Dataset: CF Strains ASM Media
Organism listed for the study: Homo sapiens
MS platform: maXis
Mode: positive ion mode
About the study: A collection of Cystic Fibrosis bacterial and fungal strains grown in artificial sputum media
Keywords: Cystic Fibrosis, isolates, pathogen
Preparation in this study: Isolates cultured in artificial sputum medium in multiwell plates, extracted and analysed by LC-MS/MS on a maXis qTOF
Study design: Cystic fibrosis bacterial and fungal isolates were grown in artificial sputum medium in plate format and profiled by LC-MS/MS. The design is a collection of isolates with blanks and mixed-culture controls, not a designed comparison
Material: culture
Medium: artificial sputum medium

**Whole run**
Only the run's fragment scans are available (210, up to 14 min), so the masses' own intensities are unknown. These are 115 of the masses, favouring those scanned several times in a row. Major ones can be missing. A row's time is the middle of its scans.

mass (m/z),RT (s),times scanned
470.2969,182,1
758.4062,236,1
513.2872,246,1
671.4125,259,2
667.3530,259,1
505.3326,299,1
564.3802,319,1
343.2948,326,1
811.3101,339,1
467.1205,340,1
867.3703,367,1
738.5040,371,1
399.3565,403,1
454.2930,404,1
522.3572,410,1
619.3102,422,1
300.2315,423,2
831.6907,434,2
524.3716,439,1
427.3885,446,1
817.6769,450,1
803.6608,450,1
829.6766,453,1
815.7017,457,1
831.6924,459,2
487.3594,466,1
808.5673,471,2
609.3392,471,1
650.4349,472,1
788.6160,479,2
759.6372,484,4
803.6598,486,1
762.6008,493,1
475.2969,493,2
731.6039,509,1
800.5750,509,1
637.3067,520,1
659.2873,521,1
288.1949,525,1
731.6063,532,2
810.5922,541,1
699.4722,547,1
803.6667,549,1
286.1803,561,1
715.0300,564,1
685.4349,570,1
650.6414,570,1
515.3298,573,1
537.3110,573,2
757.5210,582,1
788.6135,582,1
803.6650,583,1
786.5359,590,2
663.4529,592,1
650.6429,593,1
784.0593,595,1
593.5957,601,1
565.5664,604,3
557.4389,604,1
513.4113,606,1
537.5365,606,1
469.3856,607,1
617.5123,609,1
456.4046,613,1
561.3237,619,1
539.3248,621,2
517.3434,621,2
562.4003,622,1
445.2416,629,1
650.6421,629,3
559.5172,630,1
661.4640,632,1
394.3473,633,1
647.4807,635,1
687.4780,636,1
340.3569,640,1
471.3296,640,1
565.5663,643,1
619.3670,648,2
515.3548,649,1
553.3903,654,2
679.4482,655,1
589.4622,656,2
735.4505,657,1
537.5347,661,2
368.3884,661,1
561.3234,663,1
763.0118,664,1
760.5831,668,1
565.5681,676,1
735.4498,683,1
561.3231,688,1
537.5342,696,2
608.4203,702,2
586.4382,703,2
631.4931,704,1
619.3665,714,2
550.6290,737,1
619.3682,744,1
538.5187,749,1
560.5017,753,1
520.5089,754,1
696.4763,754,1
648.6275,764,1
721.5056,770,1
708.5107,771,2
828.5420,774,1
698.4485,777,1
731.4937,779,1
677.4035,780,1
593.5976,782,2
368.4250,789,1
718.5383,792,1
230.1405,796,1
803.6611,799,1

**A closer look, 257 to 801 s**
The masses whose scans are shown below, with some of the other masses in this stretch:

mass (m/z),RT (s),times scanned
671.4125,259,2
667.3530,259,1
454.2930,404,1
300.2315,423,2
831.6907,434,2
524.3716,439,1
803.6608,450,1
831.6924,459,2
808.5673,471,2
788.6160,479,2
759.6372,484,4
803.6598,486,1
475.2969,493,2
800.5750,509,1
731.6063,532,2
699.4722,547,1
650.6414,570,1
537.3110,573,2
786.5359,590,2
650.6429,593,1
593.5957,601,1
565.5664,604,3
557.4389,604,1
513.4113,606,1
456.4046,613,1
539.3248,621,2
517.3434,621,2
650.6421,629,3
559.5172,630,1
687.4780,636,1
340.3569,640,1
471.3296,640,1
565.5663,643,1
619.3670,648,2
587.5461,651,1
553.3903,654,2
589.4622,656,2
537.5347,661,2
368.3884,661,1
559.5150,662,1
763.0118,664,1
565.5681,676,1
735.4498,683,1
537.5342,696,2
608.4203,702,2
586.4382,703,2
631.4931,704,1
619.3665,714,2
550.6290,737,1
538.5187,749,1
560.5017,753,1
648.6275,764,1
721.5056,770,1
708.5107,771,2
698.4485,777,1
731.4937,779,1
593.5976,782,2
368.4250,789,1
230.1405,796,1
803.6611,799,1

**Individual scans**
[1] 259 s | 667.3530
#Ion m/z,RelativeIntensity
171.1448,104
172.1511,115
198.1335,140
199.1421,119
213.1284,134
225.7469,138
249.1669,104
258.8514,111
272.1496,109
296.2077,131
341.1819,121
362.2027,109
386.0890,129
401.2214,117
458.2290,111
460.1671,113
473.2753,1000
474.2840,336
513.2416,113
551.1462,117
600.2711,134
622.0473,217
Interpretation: Ion C37H44FN8O3+; neutral C37H43FN8O3, RDBE 20; structure open.
Annotated peaks:
362.2027: C23H25FN3+
172.1511: C10H19FN+

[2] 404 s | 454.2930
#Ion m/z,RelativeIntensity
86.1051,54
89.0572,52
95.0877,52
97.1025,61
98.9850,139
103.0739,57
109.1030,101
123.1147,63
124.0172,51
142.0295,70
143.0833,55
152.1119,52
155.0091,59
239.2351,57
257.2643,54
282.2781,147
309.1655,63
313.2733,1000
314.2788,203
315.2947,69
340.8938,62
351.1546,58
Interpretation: Level 3: LPE 16:0 | C21H44NO7P | [M+H]+. Branching and the place of the chain on the backbone are not determined.
Annotated peaks:
313.2733: C19H37O3+
282.2781: C18H36NO+
239.2351: C16H31O+
155.0091: C3H8O5P+
98.9850: H4O4P+
97.1025: C7H13+

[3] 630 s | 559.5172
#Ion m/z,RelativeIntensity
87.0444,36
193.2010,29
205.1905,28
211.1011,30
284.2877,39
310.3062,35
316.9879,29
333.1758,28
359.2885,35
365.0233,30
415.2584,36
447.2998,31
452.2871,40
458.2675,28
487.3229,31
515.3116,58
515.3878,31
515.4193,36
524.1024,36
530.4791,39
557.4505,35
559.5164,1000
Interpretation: Best ion formula, uncertain: C34H68N2NaO2+. This ion alone may not settle the call.

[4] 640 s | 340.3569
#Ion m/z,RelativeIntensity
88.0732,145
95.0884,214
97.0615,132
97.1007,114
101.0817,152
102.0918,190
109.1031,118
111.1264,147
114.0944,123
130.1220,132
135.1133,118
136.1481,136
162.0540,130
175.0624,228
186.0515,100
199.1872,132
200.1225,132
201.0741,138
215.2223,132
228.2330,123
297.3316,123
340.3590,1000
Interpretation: Best ion formula, uncertain: C22H46NO+. A better scan would help confirm this. Some main peaks are unassigned, so the spectrum may be mixed.

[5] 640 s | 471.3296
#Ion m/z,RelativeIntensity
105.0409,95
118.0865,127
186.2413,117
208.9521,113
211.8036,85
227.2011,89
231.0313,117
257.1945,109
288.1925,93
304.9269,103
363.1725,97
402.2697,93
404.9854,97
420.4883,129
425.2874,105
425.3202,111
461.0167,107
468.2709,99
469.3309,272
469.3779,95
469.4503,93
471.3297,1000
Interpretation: Neutral losses: C2H6O to 425.2874. By mass alone: 118.0865 C5H12NO2+. Formula: undetermined. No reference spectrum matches.

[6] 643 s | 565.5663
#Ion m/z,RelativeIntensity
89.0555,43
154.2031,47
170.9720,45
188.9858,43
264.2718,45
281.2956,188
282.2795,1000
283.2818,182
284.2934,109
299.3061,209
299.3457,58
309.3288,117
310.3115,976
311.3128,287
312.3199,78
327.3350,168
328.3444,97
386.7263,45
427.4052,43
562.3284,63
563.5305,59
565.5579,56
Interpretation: [M+H]+ of C36H72N2O2; probably N-[2-(hexadecanoylamino)ethyl]octadecanamide, CCCCCCCCCCCCCCCCCC(=O)NCCNC(=O)CCCCCCCCCCCCCCC or a near isomer. Likely class: Fatty Acyls.
Annotated peaks:
327.3350: C20H43N2O+
310.3115: C20H40NO+
309.3288: C20H41N2+
299.3061: C18H39N2O+
284.2934: C18H38NO+
282.2795: C18H36NO+
281.2956: C18H37N2+

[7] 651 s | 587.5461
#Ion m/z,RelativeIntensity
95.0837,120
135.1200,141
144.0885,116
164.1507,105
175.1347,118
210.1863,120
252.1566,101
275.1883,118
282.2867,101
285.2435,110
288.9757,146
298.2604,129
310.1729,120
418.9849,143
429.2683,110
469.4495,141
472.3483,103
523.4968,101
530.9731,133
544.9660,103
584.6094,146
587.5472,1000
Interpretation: Composition C36H72N2NaO2+; not identified further. This ion alone may not settle the call.

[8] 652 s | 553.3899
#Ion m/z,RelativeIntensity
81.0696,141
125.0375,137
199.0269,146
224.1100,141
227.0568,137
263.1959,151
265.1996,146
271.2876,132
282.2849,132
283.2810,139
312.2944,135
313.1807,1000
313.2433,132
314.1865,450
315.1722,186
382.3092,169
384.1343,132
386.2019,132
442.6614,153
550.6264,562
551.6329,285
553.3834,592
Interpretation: Best ion formula, uncertain: C33H54NaO5+. A better scan would help confirm this. Some main peaks are unassigned, so the spectrum may be mixed.

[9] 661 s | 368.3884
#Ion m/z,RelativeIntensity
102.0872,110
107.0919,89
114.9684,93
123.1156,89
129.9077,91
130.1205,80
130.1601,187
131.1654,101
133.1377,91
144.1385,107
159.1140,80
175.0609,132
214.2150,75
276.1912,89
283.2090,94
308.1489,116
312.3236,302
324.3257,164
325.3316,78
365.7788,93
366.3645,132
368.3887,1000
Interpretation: Best ion formula, uncertain: C24H50NO+.

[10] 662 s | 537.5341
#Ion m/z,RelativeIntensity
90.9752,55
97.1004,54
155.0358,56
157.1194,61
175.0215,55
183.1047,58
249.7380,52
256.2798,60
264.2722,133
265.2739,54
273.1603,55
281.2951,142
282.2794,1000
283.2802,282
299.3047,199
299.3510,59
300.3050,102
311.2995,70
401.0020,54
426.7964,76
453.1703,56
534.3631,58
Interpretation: Ion C34H69N2O2+, likely [M+H]+ of C34H68N2O2; structure open. Likely class: Fatty Acyls.
Annotated peaks:
299.3047: C18H39N2O+
282.2794: C18H36NO+
281.2951: C18H37N2+
97.1004: C7H13+
Possible structures for C34H68N2O2 [M+H]+ (probability):
38% N-[2-(hexadecanoylamino)ethyl]hexadecanamide, CCCCCCCCCCCCCCCC(=O)NCCNC(=O)CCCCCCCCCCCCCCC
4% 2-hexyl-N-[2-(2-hexyldecanoylamino)ethyl]decanamide, CCCCCCCCC(CCCCCC)C(=O)NCCNC(=O)C(CCCCCC)CCCCCCCC
58% not listed

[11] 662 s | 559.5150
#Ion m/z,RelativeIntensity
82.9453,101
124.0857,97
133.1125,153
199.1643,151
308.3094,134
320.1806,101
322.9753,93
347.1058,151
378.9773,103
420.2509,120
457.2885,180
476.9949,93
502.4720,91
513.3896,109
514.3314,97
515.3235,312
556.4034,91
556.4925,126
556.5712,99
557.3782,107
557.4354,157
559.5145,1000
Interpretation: Comes out with scan 10, and the two masses fit one molecule, C34H68N2O2, as [M+H]+ there and [M+Na]+ here. That would make the ion C34H68N2NaO2+.

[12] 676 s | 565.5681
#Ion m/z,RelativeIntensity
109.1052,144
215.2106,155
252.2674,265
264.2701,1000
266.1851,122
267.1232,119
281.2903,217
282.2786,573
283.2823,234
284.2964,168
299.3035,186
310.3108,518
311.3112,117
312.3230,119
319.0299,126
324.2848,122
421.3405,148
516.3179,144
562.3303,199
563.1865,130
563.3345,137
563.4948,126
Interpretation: [M+H]+ of C36H72N2O2; a weak lead is N-[2-(hexadecanoylamino)ethyl]octadecanamide, CCCCCCCCCCCCCCCCCC(=O)NCCNC(=O)CCCCCCCCCCCCCCC or something close to it. A better scan would help confirm this.
Annotated peaks:
310.3108: C20H40NO+
299.3035: C18H39N2O+
284.2964: C18H38NO+
282.2786: C18H36NO+
264.2701: C18H34N+
252.2674: C17H34N+
215.2106: C12H27N2O+

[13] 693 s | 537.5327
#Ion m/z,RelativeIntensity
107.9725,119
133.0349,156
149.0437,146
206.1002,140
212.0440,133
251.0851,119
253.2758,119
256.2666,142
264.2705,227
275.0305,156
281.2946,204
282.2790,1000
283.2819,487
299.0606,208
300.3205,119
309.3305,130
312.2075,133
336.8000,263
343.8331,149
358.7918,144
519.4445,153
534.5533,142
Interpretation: Best ion formula, uncertain: C34H69N2O2+. A better scan would help confirm this. Some main peaks are unassigned, so the spectrum may be mixed.

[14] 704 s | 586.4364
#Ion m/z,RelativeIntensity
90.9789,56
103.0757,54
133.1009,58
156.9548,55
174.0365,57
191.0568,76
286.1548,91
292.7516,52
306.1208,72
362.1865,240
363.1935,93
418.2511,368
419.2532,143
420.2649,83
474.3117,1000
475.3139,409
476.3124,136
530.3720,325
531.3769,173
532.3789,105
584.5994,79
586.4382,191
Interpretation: Best ion formula, uncertain: C38H56N3O2+. A better scan would help confirm this.
Annotated peaks:
586.4382: C38H56N3O2+ (precursor)
530.3720: C34H48N3O2+
474.3117: C30H40N3O2+
420.2649: C26H34N3O2+
418.2511: C26H32N3O2+
362.1865: C22H24N3O2+
286.1548: C16H20N3O2+
133.1009: C10H13+
103.0757: C5H11O2+

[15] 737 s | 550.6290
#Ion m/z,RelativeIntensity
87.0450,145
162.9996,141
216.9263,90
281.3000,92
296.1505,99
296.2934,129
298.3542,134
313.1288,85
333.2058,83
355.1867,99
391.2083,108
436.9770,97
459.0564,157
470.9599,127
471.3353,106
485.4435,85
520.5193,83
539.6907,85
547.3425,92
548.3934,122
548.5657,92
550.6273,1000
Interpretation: Best ion formula, uncertain: C38H80N+. Some main peaks are unassigned, so the spectrum may be mixed.

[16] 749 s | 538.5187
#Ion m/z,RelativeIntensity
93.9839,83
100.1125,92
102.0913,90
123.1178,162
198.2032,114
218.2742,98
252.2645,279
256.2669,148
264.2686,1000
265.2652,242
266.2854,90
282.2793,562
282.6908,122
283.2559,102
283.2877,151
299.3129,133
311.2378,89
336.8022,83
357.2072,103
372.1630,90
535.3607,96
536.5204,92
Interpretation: Lipid: Cer 18:1;O2/16:0 (C34H67NO3, [M+H]+).
Annotated peaks:
282.2793: C18H36NO+
266.2854: C18H36N+
264.2686: C18H34N+
123.1178: C9H15+
102.0913: C5H12NO+
100.1125: C6H14N+

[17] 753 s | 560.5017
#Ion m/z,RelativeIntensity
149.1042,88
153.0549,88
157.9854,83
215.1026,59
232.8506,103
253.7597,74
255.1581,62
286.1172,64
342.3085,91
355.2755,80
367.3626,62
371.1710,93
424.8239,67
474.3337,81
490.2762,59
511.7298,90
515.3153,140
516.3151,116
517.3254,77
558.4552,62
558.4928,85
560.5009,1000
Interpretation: Appears at about the same time as scan 16, and together they fit one molecule, C34H67NO3, as [M+H]+ there and [M+Na]+ here. That would make the ion C34H67NNaO3+.

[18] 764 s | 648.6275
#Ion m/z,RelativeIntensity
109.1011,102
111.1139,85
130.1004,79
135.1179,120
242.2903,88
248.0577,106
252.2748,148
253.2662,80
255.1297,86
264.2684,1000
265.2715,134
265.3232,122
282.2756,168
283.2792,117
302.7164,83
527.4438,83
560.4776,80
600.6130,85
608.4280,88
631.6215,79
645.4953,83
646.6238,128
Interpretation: Likely the lipid Cer 42:2;O2 (C42H81NO3, [M+H]+).
Annotated peaks:
600.6130: C41H78NO+
264.2684: C18H34N+
135.1179: C10H15+
109.1011: C8H13+

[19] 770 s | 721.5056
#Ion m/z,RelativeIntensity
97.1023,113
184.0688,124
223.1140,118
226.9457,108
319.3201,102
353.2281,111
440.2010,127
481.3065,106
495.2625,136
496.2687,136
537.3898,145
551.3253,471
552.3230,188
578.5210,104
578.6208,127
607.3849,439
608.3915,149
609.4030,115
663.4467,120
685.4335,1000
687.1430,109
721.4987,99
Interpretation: Best ion formula, uncertain: C44H70N2O4P+. This ion alone may not settle the call. Some main peaks are unassigned, so the spectrum may be mixed.

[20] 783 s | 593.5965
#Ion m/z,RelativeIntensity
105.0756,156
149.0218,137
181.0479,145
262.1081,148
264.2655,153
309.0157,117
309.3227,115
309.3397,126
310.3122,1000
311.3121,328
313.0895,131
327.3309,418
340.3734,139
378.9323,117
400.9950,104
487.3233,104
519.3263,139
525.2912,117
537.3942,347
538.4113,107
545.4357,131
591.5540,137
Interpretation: Ion C38H77N2O2+, likely [M+H]+ of C38H76N2O2; structure open. Some main peaks are unassigned, so the spectrum may be mixed.

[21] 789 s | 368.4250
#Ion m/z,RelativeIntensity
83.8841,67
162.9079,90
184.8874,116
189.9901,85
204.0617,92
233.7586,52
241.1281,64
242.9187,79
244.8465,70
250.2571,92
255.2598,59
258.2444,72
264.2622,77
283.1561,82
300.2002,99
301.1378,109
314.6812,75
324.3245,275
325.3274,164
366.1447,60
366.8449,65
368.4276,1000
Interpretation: Best ion formula, uncertain: C25H54N+.

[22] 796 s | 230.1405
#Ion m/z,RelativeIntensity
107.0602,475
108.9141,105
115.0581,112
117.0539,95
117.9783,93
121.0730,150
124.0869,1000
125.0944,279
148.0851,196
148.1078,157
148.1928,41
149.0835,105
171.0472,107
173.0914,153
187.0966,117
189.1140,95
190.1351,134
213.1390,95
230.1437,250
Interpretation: Best ion formula, uncertain: C12H16N5+. The call may need more than this one scan.
Annotated peaks:
190.1351: C11H16N3+
189.1140: C10H13N4+
187.0966: C10H11N4+
149.0835: C7H9N4+
124.0869: C6H10N3+
107.0602: C6H7N2+

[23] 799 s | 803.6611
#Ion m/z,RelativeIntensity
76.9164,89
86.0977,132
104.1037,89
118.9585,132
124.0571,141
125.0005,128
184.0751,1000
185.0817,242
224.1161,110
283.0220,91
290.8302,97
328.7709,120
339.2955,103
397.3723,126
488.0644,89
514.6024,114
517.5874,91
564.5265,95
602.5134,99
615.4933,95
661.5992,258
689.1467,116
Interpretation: Best ion formula, uncertain: C45H92N2O7P+.
Annotated peaks:
185.0817: C9H13O4+
184.0751: C12H10NO+
125.0005: C2H6O4P+
86.0977: C5H12N+

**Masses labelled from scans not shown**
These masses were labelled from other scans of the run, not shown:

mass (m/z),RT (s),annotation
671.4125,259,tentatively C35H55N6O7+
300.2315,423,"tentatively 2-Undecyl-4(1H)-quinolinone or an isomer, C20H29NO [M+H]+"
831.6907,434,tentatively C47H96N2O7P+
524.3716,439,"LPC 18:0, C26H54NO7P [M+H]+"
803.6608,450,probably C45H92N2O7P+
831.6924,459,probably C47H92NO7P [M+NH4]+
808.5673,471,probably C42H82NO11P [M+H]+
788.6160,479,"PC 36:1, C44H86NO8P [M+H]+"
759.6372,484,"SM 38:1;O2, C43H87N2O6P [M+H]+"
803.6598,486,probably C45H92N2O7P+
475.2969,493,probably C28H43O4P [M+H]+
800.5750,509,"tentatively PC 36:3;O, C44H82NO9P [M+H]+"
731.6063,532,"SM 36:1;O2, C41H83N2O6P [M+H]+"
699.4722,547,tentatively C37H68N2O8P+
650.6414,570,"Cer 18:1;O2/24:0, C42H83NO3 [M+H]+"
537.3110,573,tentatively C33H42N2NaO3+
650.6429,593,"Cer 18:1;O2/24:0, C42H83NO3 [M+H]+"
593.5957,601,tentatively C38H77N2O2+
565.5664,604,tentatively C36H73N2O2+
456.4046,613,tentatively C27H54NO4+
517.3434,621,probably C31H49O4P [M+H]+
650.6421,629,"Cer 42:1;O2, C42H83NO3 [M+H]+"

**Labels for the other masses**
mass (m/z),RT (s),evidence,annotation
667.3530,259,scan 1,C37H44FN8O3+
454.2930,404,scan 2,"LPE 16:0, C21H44NO7P [M+H]+"
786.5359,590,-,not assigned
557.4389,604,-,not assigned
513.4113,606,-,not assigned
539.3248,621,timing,probably [M+Na]+ of the molecule that gives 517.3434 (C31H49O4P)
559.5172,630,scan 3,tentatively C34H68N2NaO2+
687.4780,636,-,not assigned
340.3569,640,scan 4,tentatively C22H46NO+ (the spectrum may be mixed)
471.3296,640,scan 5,not assigned
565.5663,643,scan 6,"likely N-[2-(hexadecanoylamino)ethyl]octadecanamide or an isomer, C36H72N2O2 [M+H]+, usually a lab contaminant"
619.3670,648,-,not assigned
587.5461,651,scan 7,probably C36H72N2NaO2+
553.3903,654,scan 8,tentatively C33H54NaO5+ (the spectrum may be mixed)
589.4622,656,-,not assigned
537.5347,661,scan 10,probably C34H68N2O2 [M+H]+
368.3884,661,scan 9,tentatively C24H50NO+
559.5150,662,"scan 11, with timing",probably [M+Na]+ of the molecule that gives 537.5347 (C34H68N2O2)
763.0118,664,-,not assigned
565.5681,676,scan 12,"tentatively N-[2-(hexadecanoylamino)ethyl]octadecanamide or an isomer, C36H72N2O2 [M+H]+, usually a lab contaminant"
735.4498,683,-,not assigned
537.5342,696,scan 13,tentatively C34H69N2O2+ (the spectrum may be mixed)
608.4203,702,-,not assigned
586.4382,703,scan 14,tentatively C38H56N3O2+
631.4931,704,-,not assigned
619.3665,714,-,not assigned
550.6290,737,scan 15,tentatively C38H80N+ (the spectrum may be mixed)
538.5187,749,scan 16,"Cer 18:1;O2/16:0, C34H67NO3 [M+H]+"
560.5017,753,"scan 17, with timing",probably [M+Na]+ of the molecule that gives 538.5187 (Cer 18:1;O2/16:0)
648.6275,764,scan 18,"likely Cer 42:2;O2, C42H81NO3 [M+H]+"
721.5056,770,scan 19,tentatively C44H70N2O4P+ (the spectrum may be mixed)
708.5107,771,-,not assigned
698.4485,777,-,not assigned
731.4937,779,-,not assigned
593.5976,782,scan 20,probably C38H76N2O2 [M+H]+ (the spectrum may be mixed)
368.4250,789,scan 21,tentatively C25H54N+
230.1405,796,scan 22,tentatively C12H16N5+
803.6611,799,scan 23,tentatively C45H92N2O7P+

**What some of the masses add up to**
- At 621 s, 2 masses probably come from one molecule, C31H49O4P: 517.3434 [M+H]+ and 539.3248 [M+Na]+.
- At 661 s, 2 masses probably come from one molecule, C34H68N2O2: 537.5347 [M+H]+ and 559.5150 [M+Na]+.
- At 749 s, 2 masses probably come from one molecule, Cer 18:1;O2/16:0 (C34H67NO3): 538.5187 [M+H]+ and 560.5017 [M+Na]+.